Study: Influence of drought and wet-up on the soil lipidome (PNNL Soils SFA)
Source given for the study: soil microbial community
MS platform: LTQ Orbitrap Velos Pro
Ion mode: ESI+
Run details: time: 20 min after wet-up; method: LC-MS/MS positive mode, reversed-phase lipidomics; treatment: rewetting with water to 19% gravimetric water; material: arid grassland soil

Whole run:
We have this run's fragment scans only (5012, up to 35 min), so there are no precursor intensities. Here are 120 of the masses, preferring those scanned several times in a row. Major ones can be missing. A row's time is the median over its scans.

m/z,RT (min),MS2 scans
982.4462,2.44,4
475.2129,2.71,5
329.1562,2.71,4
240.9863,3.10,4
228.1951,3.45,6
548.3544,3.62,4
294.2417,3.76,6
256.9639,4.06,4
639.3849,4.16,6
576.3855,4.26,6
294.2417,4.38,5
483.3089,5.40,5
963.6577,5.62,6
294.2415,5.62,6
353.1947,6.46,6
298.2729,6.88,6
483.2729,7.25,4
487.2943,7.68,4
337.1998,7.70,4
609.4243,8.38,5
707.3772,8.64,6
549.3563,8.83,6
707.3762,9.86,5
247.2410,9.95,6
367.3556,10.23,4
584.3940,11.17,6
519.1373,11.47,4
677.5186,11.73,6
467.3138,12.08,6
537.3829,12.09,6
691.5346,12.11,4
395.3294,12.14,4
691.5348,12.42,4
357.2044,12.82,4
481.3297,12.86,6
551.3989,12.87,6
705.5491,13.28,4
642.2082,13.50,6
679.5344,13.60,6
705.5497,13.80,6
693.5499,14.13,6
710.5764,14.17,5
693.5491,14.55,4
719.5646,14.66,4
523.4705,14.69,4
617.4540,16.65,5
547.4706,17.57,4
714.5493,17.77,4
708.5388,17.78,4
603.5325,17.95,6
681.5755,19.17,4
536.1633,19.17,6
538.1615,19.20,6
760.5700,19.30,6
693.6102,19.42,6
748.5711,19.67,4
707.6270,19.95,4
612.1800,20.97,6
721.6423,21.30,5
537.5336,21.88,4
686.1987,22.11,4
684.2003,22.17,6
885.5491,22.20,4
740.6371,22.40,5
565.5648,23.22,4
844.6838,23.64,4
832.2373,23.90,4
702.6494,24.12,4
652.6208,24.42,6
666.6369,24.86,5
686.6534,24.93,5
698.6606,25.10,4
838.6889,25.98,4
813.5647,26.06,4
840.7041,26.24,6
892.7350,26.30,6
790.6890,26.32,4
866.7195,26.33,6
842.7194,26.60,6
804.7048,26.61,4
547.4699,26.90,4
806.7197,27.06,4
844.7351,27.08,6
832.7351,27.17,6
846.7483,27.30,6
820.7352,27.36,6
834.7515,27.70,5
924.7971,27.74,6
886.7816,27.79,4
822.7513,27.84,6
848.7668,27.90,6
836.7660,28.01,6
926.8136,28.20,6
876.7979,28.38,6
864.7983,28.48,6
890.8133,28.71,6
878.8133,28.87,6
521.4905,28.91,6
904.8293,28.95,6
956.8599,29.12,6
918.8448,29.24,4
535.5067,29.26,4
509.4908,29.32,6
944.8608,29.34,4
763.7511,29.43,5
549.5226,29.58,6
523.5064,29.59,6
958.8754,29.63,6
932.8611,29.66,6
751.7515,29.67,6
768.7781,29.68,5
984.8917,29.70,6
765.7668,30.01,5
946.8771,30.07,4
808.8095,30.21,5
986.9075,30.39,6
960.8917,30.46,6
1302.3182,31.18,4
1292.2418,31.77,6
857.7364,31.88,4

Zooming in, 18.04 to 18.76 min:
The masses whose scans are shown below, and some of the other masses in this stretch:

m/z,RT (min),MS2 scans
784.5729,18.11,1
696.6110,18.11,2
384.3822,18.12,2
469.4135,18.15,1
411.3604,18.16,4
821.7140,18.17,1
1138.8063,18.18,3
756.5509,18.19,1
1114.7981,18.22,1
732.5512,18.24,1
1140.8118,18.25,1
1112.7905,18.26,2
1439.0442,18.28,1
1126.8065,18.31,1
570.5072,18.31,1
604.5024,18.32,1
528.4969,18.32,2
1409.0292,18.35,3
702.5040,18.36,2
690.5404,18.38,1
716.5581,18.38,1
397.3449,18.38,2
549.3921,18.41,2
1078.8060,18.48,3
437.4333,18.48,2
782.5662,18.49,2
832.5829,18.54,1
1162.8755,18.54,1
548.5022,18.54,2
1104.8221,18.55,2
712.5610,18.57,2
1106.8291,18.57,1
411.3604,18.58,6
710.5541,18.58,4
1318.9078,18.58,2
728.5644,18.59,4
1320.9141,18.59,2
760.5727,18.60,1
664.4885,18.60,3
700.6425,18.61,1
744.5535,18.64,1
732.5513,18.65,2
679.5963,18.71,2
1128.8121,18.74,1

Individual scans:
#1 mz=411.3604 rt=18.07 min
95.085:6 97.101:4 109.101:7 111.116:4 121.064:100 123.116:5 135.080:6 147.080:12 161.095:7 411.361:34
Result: The ion is C29H47O+. Estimated probability 1.00.

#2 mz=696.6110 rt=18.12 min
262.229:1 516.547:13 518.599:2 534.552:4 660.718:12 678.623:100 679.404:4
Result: The ion is C42H82NO6+. This scan alone may not settle the call. Much of the strong signal is not assigned to this ion.

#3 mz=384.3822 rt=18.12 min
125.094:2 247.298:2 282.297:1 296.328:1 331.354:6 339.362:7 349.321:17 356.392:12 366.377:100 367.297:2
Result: The ion is C24H50NO2+.

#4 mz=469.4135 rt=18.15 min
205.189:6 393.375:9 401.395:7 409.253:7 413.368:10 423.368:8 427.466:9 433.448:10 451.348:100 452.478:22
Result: The ion is C31H53N2O+. This scan alone may not settle the call. Much of the strong signal is not assigned to this ion.

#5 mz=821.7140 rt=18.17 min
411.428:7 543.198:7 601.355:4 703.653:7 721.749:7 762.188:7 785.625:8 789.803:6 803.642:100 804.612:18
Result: Ion formula probably C58H93O2+. Another ion of the same compound would help confirm this. Much of the strong signal is not assigned to this ion.

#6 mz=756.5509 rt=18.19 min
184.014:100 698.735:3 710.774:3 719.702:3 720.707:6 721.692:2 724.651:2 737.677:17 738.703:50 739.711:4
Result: Ion formula probably C42H79NO8P+. This scan alone may not settle the call. Estimated probability 0.84.

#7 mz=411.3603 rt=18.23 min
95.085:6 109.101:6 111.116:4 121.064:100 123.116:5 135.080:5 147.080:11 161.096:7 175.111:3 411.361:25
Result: Fragments: 147.080 C10H11O+, 121.064 C8H9O+. The ion is C29H47O+. Estimated probability 1.00.

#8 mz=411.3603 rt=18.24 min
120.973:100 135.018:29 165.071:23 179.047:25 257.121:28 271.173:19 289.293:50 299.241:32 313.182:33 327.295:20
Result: The ion is C29H47O+. This scan alone may not settle the call. Much of the strong signal is not assigned to this ion.

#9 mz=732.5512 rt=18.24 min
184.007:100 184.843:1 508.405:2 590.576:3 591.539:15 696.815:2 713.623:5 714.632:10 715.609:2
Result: Ion formula probably C40H79NO8P+. Estimated probability 0.82.

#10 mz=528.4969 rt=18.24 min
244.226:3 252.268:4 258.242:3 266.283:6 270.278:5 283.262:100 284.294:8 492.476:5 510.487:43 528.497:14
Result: A weak lead: Cer 32:0;O3, C32H65NO4, [M+H]+. Estimated probability 0.62.

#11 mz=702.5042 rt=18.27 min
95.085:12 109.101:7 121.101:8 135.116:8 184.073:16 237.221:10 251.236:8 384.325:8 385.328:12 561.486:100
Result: The ion is C38H73NO8P+. Estimated probability 1.00.

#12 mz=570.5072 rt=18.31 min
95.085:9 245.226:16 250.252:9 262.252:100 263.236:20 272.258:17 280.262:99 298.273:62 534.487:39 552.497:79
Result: Ion C34H68NO5+, likely [M+H]+ of C34H67NO5; structure open. Estimated probability 0.97.

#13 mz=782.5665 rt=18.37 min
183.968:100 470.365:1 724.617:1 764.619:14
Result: Ion formula probably C44H81NO8P+. Much of the strong signal is not assigned to this ion.

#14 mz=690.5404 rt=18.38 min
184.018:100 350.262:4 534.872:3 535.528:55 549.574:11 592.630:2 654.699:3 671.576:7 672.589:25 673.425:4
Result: Ion formula probably C38H77NO7P+. This scan alone may not settle the call.

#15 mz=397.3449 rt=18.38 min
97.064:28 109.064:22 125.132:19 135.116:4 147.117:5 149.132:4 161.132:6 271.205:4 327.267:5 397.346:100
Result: The ion is C28H45O+. Estimated probability 1.00.

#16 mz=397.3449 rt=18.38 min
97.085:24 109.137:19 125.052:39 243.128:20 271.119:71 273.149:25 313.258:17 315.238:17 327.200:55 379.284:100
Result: The ion is C28H45O+. This scan alone may not settle the call. Much of the strong signal is not assigned to this ion.

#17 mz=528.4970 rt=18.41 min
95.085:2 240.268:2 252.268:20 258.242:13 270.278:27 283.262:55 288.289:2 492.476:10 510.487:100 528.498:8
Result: A weak lead: Cer 32:0;O3, C32H65NO4, [M+H]+. Estimated probability 0.62.

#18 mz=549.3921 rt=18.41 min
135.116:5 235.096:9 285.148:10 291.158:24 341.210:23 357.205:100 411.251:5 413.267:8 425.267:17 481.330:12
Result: Ion formula probably C36H53O4+. Estimated probability 0.79.

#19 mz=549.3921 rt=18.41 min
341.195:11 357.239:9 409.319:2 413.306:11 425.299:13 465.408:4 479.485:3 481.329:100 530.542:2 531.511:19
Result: Ion formula probably C36H53O4+. Estimated probability 0.78. Likely class: Prenol lipids. This scan alone may not settle the call.

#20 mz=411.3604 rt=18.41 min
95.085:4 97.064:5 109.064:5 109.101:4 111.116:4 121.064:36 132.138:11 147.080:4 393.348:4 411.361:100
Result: Ion C29H47O+, likely [M+H]+ of C29H46O; structure open. Estimated probability 0.85.
Structure candidates for C29H46O [M+H]+, most likely first: CCC(CCC(C)C1CCC2C3CC=C4CC(=O)C=CC4(C)C3CCC12C)C(C)C, p=0.48; 5DFB5B8A-B23B-476A-A16D-E3081D5A7195, CCC(CCC(C)C1CCC2C3CCC4=CC=CC(=O)C4(C)C3CCC12C)C(C)C, p=0.05; something else, p=0.47

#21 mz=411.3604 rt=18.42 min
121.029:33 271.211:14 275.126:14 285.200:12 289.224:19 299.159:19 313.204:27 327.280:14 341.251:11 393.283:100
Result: The ion is C29H47O+. This scan alone may not settle the call. Much of the strong signal is not assigned to this ion.

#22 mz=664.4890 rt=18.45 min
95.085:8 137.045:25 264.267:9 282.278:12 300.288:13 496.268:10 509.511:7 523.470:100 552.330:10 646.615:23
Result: [M+H]+ of PE 30:0, C35H70NO8P (rule-based lipid annotation).

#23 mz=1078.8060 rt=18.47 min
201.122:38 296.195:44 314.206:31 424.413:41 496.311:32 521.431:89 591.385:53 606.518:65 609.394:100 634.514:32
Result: No annotation.

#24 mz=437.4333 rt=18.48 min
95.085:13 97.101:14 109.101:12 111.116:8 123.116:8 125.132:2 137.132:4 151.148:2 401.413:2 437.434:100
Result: The ion is C29H57O2+. Estimated probability 0.96.

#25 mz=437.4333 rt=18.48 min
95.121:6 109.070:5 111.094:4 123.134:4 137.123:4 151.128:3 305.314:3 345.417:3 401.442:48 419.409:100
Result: The ion is C29H57O2+. This scan alone may not settle the call. Much of the strong signal is not assigned to this ion.

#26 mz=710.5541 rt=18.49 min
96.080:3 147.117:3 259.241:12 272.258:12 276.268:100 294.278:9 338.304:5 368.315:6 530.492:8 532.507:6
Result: Assigned product ions: 276.268 C19H34N+, 272.258 C16H34NO2+. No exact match. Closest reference: HexCer 34:3;O2 ([M+H]+ 696.5409), shifted by +14.0157 (+CH2). Likely C41H75NO8, observed as [M+H]+. The scaffold is a hypothesis.

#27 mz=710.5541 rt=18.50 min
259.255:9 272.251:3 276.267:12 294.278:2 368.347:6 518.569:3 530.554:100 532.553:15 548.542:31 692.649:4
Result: The ion is C41H76NO8+. This scan alone may not settle the call.

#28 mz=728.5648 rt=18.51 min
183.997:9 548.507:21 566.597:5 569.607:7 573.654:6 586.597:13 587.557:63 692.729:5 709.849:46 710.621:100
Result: Ion formula probably C41H78NO9+. Much of the strong signal is not assigned to this ion.

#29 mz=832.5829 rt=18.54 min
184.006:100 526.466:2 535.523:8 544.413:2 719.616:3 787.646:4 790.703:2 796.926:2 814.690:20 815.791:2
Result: Ion formula probably C48H83NO8P+. Estimated probability 0.51.

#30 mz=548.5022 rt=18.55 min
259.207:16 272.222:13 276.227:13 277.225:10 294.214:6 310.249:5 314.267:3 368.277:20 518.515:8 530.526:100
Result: The ion is C35H66NO3+. This scan alone may not settle the call. Much of the strong signal is not assigned to this ion.

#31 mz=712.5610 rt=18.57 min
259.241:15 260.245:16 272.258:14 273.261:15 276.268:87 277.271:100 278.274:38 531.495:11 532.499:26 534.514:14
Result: Ion formula probably C41H76NO8+. The selected precursor is its M+2 isotope peak.

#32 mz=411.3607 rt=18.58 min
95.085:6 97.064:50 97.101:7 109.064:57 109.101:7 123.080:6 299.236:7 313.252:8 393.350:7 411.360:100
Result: Ion C29H47O+, likely [M+H]+ of C29H46O; structure open. Estimated probability 0.96.
Structure candidates for C29H46O [M+H]+, most likely first: Stigmasta-4,22-dien-3-one, CCC(C=CC(C)C1CCC2C3CCC4=CC(=O)CCC4(C)C3CCC12C)C(C)C, p=0.21; C=C(CCC(C)C1CCC2C3CCC4=CC(=O)CCC4(C)C3CCC12C)C(C)CC, p=0.03; something else, p=0.76

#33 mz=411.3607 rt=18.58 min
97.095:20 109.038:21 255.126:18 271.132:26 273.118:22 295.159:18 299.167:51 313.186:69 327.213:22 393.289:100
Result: The ion is C29H47O+. This scan alone may not settle the call. Much of the strong signal is not assigned to this ion.

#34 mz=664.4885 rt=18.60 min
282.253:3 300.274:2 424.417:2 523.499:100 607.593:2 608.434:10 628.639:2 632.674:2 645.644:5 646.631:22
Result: The ion is C35H71NO8P+. This scan alone may not settle the call. Estimated probability 0.98.

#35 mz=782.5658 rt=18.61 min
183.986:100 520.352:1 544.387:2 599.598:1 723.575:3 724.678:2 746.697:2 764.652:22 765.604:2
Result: Ion formula probably C44H81NO8P+.

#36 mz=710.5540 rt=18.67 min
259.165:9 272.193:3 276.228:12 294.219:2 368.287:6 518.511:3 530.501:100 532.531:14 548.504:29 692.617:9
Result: Ion formula probably C41H76NO8+.

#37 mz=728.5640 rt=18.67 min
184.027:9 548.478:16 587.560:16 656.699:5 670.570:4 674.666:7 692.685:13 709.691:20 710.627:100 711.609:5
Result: Ion formula probably C41H78NO9+. This scan alone may not settle the call. Much of the strong signal is not assigned to this ion.

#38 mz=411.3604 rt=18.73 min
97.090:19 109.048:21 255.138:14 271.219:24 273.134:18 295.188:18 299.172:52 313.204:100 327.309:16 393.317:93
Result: The ion is C29H47O+. This scan alone may not settle the call. Much of the strong signal is not assigned to this ion.

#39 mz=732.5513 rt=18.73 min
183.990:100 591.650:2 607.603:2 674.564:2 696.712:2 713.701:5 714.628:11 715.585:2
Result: Ion formula probably C40H79NO8P+. This scan alone may not settle the call. Much of the strong signal is not assigned to this ion.

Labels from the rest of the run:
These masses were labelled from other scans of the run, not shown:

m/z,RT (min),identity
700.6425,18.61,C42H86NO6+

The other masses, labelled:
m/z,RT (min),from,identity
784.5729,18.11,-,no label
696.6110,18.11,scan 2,probably C42H82NO6+ (the spectrum may be mixed)
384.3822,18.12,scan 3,probably C24H50NO2+
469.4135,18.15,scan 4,probably C31H53N2O+ (the spectrum may be mixed)
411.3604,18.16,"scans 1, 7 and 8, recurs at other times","C29H47O+ (perhaps background, or a peak's tail)"
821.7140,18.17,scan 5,tentatively C58H93O2+ (the spectrum may be mixed)
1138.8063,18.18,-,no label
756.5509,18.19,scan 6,tentatively C42H79NO8P+
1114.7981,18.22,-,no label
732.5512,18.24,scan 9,tentatively C40H79NO8P+
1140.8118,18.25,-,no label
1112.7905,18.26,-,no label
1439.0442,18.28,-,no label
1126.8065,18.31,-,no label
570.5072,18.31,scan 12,probably C34H67NO5 [M+H]+
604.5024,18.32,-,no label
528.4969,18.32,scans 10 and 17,"tentatively Cer 32:0;O3, C32H65NO4 [M+H]+"
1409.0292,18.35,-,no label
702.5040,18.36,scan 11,C38H73NO8P+
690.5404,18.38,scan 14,tentatively C38H77NO7P+
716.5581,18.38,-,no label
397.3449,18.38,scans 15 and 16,C28H45O+
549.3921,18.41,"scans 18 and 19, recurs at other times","tentatively C36H53O4+ (perhaps background, or a peak's tail)"
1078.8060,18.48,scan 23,no label
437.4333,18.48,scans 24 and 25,C29H57O2+
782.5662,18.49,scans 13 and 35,tentatively C44H81NO8P+ (the spectrum may be mixed)
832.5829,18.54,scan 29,tentatively C48H83NO8P+
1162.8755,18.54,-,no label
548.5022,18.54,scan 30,probably C35H66NO3+ (the spectrum may be mixed)
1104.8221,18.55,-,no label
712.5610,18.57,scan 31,perhaps an isotope peak of C41H76NO8+
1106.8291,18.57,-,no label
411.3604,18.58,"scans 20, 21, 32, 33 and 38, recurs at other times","probably C29H46O [M+H]+ (perhaps background, or a peak's tail)"
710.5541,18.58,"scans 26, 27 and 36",probably C41H75NO8 [M+H]+
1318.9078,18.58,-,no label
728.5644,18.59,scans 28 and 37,tentatively C41H78NO9+ (the spectrum may be mixed)
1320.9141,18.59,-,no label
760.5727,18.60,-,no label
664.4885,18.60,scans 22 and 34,"PE 30:0, C35H70NO8P [M+H]+"
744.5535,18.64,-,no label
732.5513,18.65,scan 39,tentatively C40H79NO8P+ (the spectrum may be mixed)
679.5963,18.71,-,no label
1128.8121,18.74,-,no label